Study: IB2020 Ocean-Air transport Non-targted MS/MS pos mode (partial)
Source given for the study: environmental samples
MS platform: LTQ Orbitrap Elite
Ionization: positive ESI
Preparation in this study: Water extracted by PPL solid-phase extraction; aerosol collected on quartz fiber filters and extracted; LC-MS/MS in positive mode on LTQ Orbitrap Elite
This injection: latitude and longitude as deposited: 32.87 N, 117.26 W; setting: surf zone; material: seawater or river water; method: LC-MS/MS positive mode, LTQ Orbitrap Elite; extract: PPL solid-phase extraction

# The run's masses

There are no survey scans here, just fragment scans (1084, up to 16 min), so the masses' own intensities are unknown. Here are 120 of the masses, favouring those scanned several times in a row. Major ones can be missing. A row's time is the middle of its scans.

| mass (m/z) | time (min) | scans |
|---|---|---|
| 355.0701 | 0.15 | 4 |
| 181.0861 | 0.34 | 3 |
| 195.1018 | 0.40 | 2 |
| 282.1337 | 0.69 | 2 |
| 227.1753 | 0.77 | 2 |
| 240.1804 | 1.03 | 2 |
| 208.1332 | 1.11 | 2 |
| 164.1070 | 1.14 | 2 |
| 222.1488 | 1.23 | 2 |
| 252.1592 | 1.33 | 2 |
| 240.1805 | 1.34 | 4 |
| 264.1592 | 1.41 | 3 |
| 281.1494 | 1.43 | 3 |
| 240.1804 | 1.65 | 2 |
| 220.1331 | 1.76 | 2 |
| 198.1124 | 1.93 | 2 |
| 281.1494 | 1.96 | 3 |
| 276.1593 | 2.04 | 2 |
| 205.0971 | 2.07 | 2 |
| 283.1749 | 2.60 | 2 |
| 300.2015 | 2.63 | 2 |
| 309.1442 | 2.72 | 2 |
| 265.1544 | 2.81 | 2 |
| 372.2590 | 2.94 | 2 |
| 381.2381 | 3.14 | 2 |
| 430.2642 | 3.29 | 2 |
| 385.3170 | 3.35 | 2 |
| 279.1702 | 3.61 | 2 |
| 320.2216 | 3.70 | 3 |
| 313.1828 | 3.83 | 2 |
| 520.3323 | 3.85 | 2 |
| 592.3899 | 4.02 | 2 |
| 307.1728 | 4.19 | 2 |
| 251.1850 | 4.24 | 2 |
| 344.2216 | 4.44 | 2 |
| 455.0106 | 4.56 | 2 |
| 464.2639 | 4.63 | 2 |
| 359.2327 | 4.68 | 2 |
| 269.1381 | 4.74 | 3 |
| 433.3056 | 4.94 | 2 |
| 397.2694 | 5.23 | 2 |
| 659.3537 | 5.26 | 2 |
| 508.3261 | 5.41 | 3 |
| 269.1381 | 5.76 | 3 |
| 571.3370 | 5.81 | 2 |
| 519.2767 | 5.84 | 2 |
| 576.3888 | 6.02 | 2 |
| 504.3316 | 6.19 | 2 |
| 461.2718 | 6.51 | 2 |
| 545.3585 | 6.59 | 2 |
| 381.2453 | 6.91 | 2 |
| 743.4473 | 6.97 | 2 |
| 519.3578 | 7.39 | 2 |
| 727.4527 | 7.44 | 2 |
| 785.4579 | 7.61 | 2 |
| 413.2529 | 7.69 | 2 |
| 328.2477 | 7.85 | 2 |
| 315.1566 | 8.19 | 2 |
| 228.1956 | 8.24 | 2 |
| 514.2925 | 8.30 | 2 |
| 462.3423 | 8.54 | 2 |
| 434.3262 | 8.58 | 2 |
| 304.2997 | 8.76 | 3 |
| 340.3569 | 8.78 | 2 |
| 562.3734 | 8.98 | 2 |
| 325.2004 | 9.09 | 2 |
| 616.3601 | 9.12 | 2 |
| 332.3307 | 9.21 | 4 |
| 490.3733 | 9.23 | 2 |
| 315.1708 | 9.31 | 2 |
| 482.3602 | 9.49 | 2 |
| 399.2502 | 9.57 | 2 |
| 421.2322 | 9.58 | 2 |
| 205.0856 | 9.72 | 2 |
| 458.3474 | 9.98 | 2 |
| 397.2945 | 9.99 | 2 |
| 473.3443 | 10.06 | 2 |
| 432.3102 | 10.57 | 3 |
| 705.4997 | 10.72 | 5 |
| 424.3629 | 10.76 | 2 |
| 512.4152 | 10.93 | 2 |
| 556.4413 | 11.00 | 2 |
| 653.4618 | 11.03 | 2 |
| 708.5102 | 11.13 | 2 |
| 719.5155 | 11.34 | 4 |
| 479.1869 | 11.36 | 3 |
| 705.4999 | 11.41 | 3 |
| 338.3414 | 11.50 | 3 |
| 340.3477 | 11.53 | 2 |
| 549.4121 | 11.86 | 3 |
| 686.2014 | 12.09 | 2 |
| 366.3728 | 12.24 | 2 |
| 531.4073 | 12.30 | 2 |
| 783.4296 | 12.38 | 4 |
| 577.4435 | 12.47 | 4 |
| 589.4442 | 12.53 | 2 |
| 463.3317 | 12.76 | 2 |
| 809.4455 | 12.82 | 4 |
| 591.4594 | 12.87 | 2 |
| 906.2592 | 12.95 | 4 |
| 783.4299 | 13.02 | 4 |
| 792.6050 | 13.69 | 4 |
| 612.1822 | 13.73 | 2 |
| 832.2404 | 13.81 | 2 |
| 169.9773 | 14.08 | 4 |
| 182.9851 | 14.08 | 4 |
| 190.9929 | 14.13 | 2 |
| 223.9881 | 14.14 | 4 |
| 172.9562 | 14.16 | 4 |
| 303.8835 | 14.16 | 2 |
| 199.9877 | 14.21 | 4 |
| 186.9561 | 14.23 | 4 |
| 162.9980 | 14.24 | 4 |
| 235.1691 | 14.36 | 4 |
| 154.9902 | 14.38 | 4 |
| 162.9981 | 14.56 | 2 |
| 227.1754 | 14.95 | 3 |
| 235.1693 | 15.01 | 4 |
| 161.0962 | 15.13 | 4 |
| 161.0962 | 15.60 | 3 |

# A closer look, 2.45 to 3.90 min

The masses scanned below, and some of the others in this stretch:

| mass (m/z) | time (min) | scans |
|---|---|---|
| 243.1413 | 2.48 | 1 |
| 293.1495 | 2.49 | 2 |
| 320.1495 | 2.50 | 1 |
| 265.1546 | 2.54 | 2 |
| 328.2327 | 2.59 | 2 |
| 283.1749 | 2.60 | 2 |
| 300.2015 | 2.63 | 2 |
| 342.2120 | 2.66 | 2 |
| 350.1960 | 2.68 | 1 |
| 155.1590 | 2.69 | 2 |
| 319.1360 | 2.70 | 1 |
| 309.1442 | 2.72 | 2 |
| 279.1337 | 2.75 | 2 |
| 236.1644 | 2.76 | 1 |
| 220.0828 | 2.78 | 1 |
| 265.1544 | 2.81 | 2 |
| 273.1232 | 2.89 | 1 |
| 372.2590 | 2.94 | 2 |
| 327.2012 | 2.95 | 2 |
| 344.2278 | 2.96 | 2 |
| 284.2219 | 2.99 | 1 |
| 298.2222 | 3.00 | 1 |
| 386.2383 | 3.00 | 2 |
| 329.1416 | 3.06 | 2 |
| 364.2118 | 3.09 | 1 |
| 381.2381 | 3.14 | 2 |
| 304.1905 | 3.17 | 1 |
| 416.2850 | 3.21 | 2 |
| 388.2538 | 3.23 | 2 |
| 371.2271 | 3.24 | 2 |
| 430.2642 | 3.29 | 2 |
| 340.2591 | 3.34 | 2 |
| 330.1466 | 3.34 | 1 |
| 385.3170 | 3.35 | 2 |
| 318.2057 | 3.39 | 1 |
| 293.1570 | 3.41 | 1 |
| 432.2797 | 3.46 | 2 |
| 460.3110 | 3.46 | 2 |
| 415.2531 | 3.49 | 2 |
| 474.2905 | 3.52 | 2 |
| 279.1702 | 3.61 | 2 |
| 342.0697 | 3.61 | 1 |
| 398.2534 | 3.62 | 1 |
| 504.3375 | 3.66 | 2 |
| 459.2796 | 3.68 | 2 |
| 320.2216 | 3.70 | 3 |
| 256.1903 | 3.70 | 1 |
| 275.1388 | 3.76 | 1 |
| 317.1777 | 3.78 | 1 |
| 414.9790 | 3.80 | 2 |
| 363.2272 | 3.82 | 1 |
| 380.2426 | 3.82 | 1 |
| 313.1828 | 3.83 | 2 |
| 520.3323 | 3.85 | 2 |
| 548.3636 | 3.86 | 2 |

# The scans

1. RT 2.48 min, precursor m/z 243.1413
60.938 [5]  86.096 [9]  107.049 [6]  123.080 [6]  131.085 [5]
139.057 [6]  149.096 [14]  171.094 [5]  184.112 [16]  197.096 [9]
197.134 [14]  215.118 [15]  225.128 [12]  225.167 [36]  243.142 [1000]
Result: By mass alone: 123.080 C8H11O+, 86.096 C5H12N+. Commonly read as 86.096 (leucine or isoleucine immonium), though other structures fit.

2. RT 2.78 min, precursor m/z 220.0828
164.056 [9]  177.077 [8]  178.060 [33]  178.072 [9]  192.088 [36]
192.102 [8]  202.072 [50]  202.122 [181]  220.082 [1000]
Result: Ion formula C9H10N5O2+; adduct and structure open.

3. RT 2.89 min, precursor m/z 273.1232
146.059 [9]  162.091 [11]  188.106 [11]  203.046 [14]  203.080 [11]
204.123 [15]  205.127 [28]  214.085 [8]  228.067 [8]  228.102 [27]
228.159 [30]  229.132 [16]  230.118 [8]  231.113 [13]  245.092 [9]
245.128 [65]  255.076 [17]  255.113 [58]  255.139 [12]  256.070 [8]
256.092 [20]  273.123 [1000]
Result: Ion C15H17N2O3+, likely [M+H]+ of C15H16N2O3; structure open.

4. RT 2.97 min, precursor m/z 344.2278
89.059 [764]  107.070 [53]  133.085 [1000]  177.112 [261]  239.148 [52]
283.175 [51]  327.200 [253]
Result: heptaethylene glycol, OCCOCCOCCOCCOCCOCCOCCO; C14H30O8, [M+NH4]+. No standard was run. Estimated probability 0.96. Class: Organooxygen compounds.
Annotated peaks: 89.059: C4H9O2+; 107.070: C4H11O3+; 133.085: C6H13O3+; 177.112: C8H17O4+; 239.148: C10H23O6+; 283.175: C12H27O7+ (loss of C2H7NO); 327.200: C14H31O8+ (loss of NH3)
Candidates for C14H30O8 [M+NH4]+, with the chance of each: heptaethylene glycol, OCCOCCOCCOCCOCCOCCOCCO 96%; none of these 4%

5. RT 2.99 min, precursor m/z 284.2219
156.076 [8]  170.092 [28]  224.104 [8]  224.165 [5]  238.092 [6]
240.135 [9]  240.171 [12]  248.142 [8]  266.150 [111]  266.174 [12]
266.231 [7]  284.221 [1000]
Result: Not annotated.

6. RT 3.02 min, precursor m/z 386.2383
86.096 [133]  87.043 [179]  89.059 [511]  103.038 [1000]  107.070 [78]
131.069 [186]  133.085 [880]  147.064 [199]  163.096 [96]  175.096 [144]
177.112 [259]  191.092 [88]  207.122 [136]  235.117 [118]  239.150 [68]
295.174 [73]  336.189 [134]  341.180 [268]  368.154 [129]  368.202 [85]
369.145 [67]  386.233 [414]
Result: Ion C16H36NO9+, likely [M+NH4]+ of C16H32O9; structure open. Estimated probability 0.95.
Annotated peaks: 87.043: C4H7O2+; 89.059: C4H9O2+; 103.038: C4H7O3+; 107.070: C4H11O3+; 131.069: C6H11O3+; 133.085: C6H13O3+; 147.064: C6H11O4+; 163.096: C7H15O4+; 175.096: C8H15O4+; 177.112: C8H17O4+; 207.122: C9H19O5+; 295.174: C13H27O7+ (loss of C3H9NO2); 341.180: C14H29O9+ (loss of C2H7N); 386.233: C16H36NO9+ (precursor)
Candidates for C16H32O9 [M+NH4]+, with the chance of each: CCOC(=O)COCCOCCOCCOCCOCCOCCO 14%; none of these 86%

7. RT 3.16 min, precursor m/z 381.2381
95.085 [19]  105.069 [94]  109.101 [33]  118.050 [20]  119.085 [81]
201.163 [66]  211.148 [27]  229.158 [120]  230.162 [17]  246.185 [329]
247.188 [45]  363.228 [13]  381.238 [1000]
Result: Formula C20H32N2O5 ([M+H]+), rings plus double bonds: 6. No structure assigned.
Annotated peaks: 95.085: C7H11+; 105.069: C8H9+; 109.101: C8H13+; 118.050: C4H8NO3+; 119.085: C9H11+; 201.163: C15H21+; 229.158: C16H21O+; 246.185: C16H24NO+; 381.238: C20H33N2O5+ (precursor)

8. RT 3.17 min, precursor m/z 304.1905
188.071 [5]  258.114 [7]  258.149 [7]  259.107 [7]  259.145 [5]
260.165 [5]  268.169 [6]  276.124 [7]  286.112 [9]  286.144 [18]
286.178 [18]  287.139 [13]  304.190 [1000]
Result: Best ion formula, uncertain: C18H26NO3+. Another ion of the same compound would help confirm this.

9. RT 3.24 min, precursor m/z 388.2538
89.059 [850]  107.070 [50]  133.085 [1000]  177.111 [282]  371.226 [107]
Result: Octaethylene glycol, OCCOCCOCCOCCOCCOCCOCCOCCO; C16H34O9, [M+NH4]+. No standard was run. Estimated probability 0.90. Class: Organooxygen compounds.
Annotated peaks: 89.059: C4H9O2+; 107.070: C4H11O3+; 133.085: C6H13O3+; 177.111: C8H17O4+; 371.226: C16H35O9+ (loss of NH3)
Candidates for C16H34O9 [M+NH4]+, with the chance of each: Octaethylene glycol, OCCOCCOCCOCCOCCOCCOCCOCCO 90%; none of these 10%

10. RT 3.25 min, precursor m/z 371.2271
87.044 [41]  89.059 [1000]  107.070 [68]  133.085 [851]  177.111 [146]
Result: Appears at about the same time as scan 9, and the two masses fit one molecule, C16H34O9, as [M+NH4]+ there and [M+H]+ here. The ion is then C16H35O9+.
Annotated peaks: 87.044: C4H7O2+; 89.059: C4H9O2+; 107.070: C4H11O3+; 133.085: C6H13O3+; 177.111: C8H17O4+

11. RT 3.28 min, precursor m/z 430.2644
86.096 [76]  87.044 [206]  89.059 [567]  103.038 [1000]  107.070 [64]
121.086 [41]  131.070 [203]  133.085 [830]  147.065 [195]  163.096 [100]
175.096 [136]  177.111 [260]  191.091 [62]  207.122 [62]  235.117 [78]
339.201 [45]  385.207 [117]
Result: Ion C18H40NO10+, likely [M+NH4]+ of C18H36O10; structure open. Estimated probability 0.93.
Annotated peaks: 87.044: C4H7O2+; 89.059: C4H9O2+; 103.038: C4H7O3+; 107.070: C4H11O3+; 121.086: C5H13O3+; 131.070: C6H11O3+; 133.085: C6H13O3+; 147.065: C6H11O4+; 163.096: C7H15O4+; 175.096: C8H15O4+; 177.111: C8H17O4+; 191.091: C8H15O5+; 207.122: C9H19O5+; 235.117: C10H19O6+; 339.201: C15H31O8+ (loss of C3H9NO2)
Candidates for C18H36O10 [M+NH4]+, with the chance of each: CCOC(=O)COCCOCCOCCOCCOCCOCCOCCO 35%; COC(=O)CCOCCOCCOCCOCCOCCOCCOCCO 13%; none of these 52%

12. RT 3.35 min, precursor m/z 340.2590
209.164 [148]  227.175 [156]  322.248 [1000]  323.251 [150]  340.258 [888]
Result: Ion formula C18H34N3O3+; adduct and structure open. Estimated probability 1.00.
Annotated peaks: 209.164: C12H21N2O+; 227.175: C12H23N2O2+; 322.248: C18H32N3O2+ (loss of H2O); 340.258: C18H34N3O3+ (precursor)

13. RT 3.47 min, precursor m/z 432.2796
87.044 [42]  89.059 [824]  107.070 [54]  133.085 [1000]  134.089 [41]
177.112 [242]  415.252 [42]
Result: Likely Nonaethylene glycol, OCCOCCOCCOCCOCCOCCOCCOCCOCCO (C18H38O10, [M+NH4]+). Estimated probability 0.88. Class: Organooxygen compounds.
Annotated peaks: 87.044: C4H7O2+; 89.059: C4H9O2+; 107.070: C4H11O3+; 133.085: C6H13O3+; 177.112: C8H17O4+; 415.252: C18H39O10+ (loss of NH3)
Candidates for C18H38O10 [M+NH4]+, with the chance of each: Nonaethylene glycol, OCCOCCOCCOCCOCCOCCOCCOCCOCCO 88%; none of these 12%

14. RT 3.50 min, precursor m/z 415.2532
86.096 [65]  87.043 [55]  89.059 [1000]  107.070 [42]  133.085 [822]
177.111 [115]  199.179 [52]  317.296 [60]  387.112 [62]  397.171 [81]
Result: Elutes with scan 13, and together they fit one molecule, C18H38O10, as [M+NH4]+ there and [M+H]+ here. [M+H]+ of C18H38O10: Nonaethylene glycol, OCCOCCOCCOCCOCCOCCOCCOCCOCCO, or an isomer much like it. Estimated probability 0.91. Class: Organooxygen compounds.
Annotated peaks: 87.043: C4H7O2+; 89.059: C4H9O2+; 107.070: C4H11O3+; 133.085: C6H13O3+; 177.111: C8H17O4+
Candidates for C18H38O10 [M+H]+, with the chance of each: Nonaethylene glycol, OCCOCCOCCOCCOCCOCCOCCOCCOCCO 45%; none of these 55%

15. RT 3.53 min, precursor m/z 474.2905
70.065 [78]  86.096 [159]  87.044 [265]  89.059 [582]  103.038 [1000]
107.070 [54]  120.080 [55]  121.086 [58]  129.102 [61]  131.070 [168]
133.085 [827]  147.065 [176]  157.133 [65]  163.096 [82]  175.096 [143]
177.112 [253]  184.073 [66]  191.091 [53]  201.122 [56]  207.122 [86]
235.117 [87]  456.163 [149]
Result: Ion C20H44NO11+, likely [M+NH4]+ of C20H40O11; structure open. Estimated probability 0.95.
Annotated peaks: 87.044: C4H7O2+; 89.059: C4H9O2+; 103.038: C4H7O3+; 107.070: C4H11O3+; 121.086: C5H13O3+; 131.070: C6H11O3+; 133.085: C6H13O3+; 147.065: C6H11O4+; 163.096: C7H15O4+; 175.096: C8H15O4+; 177.112: C8H17O4+; 191.091: C8H15O5+; 207.122: C9H19O5+; 235.117: C10H19O6+
Candidates for C20H40O11 [M+NH4]+, with the chance of each: CCOC(=O)COCCOCCOCCOCCOCCOCCOCCOCCO (in silico) 19%; none of these 81%

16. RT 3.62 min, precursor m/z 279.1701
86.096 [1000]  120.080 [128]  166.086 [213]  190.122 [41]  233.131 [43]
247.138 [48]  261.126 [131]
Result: Ion formula C15H23N2O3+; adduct and structure open. A better scan would help confirm this. Estimated probability 0.96.
Annotated peaks: 86.096: C5H12N+; 120.080: C8H10N+; 166.086: C9H12NO2+; 190.122: C12H16NO+ (loss of C3H7NO2)
Candidates for C15H22N2O3 [M+H]+, with the chance of each: H-Leu-Phe-OH, CC(C)CC(N)C(=O)NC(Cc1ccccc1)C(=O)O 9%; H-Ile-Phe, CCC(C)C(N)C(=O)NC(Cc1ccccc1)C(=O)O 6%; tolycaine, CCN(CC)CC(=O)Nc1c(C)cccc1C(=O)OC 3%; none of these 82%

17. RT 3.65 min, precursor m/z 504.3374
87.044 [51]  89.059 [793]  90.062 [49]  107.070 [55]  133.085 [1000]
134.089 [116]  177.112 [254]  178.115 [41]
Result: [M+NH4]+ of C22H46O11; best candidate, uncertain: CCOCCOCCOCCOCCOCCOCCOCCOCCOCCOCCO. Estimated probability 0.63. Class: Organooxygen compounds.
Annotated peaks: 87.044: C4H7O2+; 89.059: C4H9O2+; 107.070: C4H11O3+; 133.085: C6H13O3+; 177.112: C8H17O4+
Candidates for C22H46O11 [M+NH4]+, with the chance of each: CCOCCOCCOCCOCCOCCOCCOCCOCCOCCOCCO 63%; OCCOCCOCCOCCOCCCCOCCOCCOCCOCCOCCO 3%; none of these 34%

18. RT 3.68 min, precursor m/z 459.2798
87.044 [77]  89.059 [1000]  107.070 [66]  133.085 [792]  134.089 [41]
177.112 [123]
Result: [M+H]+ of C20H42O11; best candidate, uncertain: decaethylene glycol, OCCOCCOCCOCCOCCOCCOCCOCCOCCOCCO. Estimated probability 0.70. Class: Organooxygen compounds.
Annotated peaks: 87.044: C4H7O2+; 89.059: C4H9O2+; 107.070: C4H11O3+; 133.085: C6H13O3+; 177.112: C8H17O4+
Candidates for C20H42O11 [M+H]+, with the chance of each: decaethylene glycol, OCCOCCOCCOCCOCCOCCOCCOCCOCCOCCO 70%; none of these 30%

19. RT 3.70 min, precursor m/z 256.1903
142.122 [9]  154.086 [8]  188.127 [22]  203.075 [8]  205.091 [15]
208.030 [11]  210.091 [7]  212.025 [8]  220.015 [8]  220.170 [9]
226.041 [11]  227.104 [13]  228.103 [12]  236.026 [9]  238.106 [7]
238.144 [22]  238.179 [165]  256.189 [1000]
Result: Best ion formula, uncertain: C14H26NO3+. Estimated probability 0.83.
Annotated peaks: 142.122: C8H16NO+; 154.086: C8H12NO2+; 188.127: C9H18NO3+ (loss of C5H8); 220.170: C14H22NO+ (loss of 2 H2O); 238.179: C14H24NO2+ (loss of H2O); 256.189: C14H26NO3+ (precursor)

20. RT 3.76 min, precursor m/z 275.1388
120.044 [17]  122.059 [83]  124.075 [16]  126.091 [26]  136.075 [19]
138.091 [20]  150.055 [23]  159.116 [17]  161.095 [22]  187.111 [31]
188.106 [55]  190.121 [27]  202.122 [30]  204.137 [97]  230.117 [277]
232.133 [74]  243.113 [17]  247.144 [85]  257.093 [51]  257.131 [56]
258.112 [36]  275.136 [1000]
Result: Mass differences fit NH3 to 258.112, HNCO to 232.133, CH3NO to 230.117. By mass alone: 159.116 C12H15+, 138.091 C8H12NO+, 136.075 C8H10NO+, 126.091 C7H12NO+, 124.075 C7H10NO+, 122.059 C7H8NO+, 120.044 C7H6NO+.

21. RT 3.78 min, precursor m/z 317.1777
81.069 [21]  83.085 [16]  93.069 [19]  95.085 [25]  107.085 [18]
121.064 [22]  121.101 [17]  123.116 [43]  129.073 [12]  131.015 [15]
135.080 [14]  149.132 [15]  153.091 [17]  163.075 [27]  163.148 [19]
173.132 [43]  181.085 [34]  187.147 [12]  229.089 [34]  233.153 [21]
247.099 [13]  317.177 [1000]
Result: Best ion formula, uncertain: C16H29O4S+. Another ion of the same compound would help confirm this. Estimated probability 0.70.
Annotated peaks: 81.069: C6H9+; 83.085: C6H11+; 93.069: C7H9+; 95.085: C7H11+; 107.085: C8H11+; 121.064: C8H9O+; 121.101: C9H13+; 123.116: C9H15+; 129.073: C7H13S+; 131.015: C5H7O2S+; 135.080: C9H11O+; 149.132: C11H17+; 153.091: C9H13O2+; 163.075: C10H11O2+; 163.148: C12H19+; 173.132: C13H17+; 181.085: C10H13O3+; 187.147: C14H19+; 229.089: C11H17O3S+ (loss of C5H12O); 233.153: C15H21O2+; 247.099: C11H19O4S+ (loss of C5H10); 317.177: C16H29O4S+ (precursor)

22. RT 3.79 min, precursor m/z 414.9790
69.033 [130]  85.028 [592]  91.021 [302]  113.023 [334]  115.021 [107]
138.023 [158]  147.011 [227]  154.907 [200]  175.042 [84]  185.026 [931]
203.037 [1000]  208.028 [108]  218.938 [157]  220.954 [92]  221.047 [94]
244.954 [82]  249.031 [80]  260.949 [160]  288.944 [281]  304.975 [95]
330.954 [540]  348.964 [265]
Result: By mass alone: 113.023 C5H5O3+, 85.028 C4H5O2+, 69.033 C4H5O+.

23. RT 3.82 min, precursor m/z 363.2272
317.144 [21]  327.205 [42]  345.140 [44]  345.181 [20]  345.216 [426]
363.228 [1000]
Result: Formula candidates: C20H31N2O4+ 0.94. If right, neutral C20H30N2O4, [M+H]+. If C20H31N2O4+: fragment formulas: 345.216 C20H29N2O3+, 327.205 C20H27N2O2+. Mass differences fit H2O to 345.216.

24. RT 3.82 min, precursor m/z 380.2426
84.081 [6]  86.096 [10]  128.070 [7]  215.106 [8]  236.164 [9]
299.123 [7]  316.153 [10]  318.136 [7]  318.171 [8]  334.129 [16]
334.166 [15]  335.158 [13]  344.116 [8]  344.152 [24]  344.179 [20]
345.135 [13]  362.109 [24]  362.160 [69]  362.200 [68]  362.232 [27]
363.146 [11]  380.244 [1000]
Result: Mass differences fit H2O to 362.232. By mass alone: 128.070 C6H10NO2+, 86.096 C5H12N+, 84.081 C5H10N+.

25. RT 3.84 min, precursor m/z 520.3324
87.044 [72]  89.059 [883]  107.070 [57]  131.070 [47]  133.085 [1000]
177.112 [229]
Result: C22H46O12, seen as [M+NH4]+. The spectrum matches undecaethylene glycol, OCCOCCOCCOCCOCCOCCOCCOCCOCCOCCOCCO (MSI level 2). (Organic oxygen compounds > Organooxygen compounds).
Annotated peaks: 87.044: C4H7O2+; 89.059: C4H9O2+; 131.070: C6H11O3+; 133.085: C6H13O3+; 177.112: C8H17O4+

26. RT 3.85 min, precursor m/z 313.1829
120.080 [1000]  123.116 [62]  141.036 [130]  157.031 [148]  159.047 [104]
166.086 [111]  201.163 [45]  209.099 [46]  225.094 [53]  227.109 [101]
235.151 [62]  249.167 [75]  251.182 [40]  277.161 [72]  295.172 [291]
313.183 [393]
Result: Mass differences fit H2O to 295.172. By mass alone: 123.116 C9H15+.

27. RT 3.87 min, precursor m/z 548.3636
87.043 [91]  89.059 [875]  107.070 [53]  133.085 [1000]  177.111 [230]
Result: Ion C24H54NO12+, likely [M+NH4]+ of C24H50O12; structure open. Estimated probability 0.94. Class: Organooxygen compounds.
Annotated peaks: 87.043: C4H7O2+; 89.059: C4H9O2+; 107.070: C4H11O3+; 133.085: C6H13O3+; 177.111: C8H17O4+
Candidates for C24H50O12 [M+NH4]+, with the chance of each: CCOCCOCCOCCOCCOCCOCCOCCOCCOCCOCCOCCO (in silico) 13%; none of these 87%

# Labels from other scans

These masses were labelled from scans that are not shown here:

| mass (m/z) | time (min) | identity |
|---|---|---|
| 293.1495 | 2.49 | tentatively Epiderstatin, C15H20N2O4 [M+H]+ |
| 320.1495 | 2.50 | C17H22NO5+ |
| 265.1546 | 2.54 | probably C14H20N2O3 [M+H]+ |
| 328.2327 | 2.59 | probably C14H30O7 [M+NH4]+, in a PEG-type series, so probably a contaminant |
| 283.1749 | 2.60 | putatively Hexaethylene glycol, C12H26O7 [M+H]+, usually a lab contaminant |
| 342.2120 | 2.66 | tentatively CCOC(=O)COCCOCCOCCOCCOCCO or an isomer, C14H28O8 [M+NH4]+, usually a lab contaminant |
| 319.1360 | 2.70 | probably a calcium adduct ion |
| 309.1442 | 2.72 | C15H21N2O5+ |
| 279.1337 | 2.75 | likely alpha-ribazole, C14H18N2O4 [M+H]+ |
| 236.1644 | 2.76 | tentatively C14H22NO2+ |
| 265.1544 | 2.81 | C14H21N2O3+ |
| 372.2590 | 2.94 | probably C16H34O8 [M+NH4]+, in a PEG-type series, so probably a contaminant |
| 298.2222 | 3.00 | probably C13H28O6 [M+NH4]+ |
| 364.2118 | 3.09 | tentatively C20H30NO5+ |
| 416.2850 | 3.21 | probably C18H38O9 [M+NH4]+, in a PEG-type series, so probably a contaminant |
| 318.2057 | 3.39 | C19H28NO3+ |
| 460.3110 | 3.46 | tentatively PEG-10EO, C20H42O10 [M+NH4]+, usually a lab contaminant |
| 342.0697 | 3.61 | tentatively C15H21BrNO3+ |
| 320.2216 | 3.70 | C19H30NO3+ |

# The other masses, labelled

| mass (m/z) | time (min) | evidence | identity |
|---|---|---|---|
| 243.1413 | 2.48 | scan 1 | unassigned |
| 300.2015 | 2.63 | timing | probably [M+NH4]+ of the molecule that gives 283.1749 (putatively Hexaethylene glycol), usually a lab contaminant |
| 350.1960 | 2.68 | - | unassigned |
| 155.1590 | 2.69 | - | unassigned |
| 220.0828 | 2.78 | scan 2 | probably C9H10N5O2+ |
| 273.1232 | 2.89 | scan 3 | probably C15H16N2O3 [M+H]+ |
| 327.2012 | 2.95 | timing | probably [M+H]+ of the molecule that gives 344.2278 (heptaethylene glycol), usually a lab contaminant |
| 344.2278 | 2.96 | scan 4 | heptaethylene glycol, C14H30O8 [M+NH4]+, usually a lab contaminant |
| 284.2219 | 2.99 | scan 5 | unassigned |
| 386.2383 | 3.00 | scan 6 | probably C16H32O9 [M+NH4]+, in a PEG-type series, so probably a contaminant |
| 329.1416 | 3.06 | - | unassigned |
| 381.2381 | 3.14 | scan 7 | probably C20H32N2O5 [M+H]+ |
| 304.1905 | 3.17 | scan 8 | tentatively C18H26NO3+ |
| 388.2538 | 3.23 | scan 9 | Octaethylene glycol, C16H34O9 [M+NH4]+, usually a lab contaminant |
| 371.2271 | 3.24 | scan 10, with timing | probably [M+H]+ of the molecule that gives 388.2538 (Octaethylene glycol), usually a lab contaminant |
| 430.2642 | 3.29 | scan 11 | probably C18H36O10 [M+NH4]+, in a PEG-type series, so probably a contaminant |
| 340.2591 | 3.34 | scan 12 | C18H34N3O3+ |
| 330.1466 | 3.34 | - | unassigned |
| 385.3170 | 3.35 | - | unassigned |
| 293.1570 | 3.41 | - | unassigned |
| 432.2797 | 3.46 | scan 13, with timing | probably [M+NH4]+ of the molecule that gives 415.2531 (Nonaethylene glycol or an isomer), usually a lab contaminant |
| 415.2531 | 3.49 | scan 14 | Nonaethylene glycol or an isomer, C18H38O10 [M+H]+, usually a lab contaminant |
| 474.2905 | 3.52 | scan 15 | probably C20H40O11 [M+NH4]+, in a PEG-type series, so probably a contaminant |
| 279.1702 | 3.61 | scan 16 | probably C15H23N2O3+ |
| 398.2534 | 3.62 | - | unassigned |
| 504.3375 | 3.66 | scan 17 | tentatively CCOCCOCCOCCOCCOCCOCCOCCOCCOCCOCCO, C22H46O11 [M+NH4]+, usually a lab contaminant |
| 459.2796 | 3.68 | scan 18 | tentatively decaethylene glycol, C20H42O11 [M+H]+, usually a lab contaminant |
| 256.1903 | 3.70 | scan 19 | tentatively C14H26NO3+ |
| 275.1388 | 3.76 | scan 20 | unassigned |
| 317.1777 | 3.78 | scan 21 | tentatively C16H29O4S+ |
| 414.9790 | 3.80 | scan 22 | unassigned |
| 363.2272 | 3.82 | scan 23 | unassigned |
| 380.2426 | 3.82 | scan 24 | unassigned |
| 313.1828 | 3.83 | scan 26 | unassigned |
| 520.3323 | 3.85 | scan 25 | putatively undecaethylene glycol, C22H46O12 [M+NH4]+, usually a lab contaminant |
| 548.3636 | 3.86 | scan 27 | probably C24H50O12 [M+NH4]+, in a PEG-type series, so probably a contaminant |

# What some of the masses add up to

- At 2.60 min, 2 masses probably come from one molecule, putatively Hexaethylene glycol (C12H26O7), usually a lab contaminant: 283.1749 [M+H]+ and 300.2015 [M+NH4]+.
- At 2.96 min, 2 masses probably come from one molecule, heptaethylene glycol (C14H30O8), usually a lab contaminant: 344.2278 [M+NH4]+ and 327.2012 [M+H]+.
- At 3.23 min, 2 masses probably come from one molecule, Octaethylene glycol (C16H34O9), usually a lab contaminant: 388.2538 [M+NH4]+ and 371.2271 [M+H]+.
- At 3.49 min, 2 masses probably come from one molecule, Nonaethylene glycol or an isomer (C18H38O10), usually a lab contaminant: 415.2531 [M+H]+ and 432.2797 [M+NH4]+.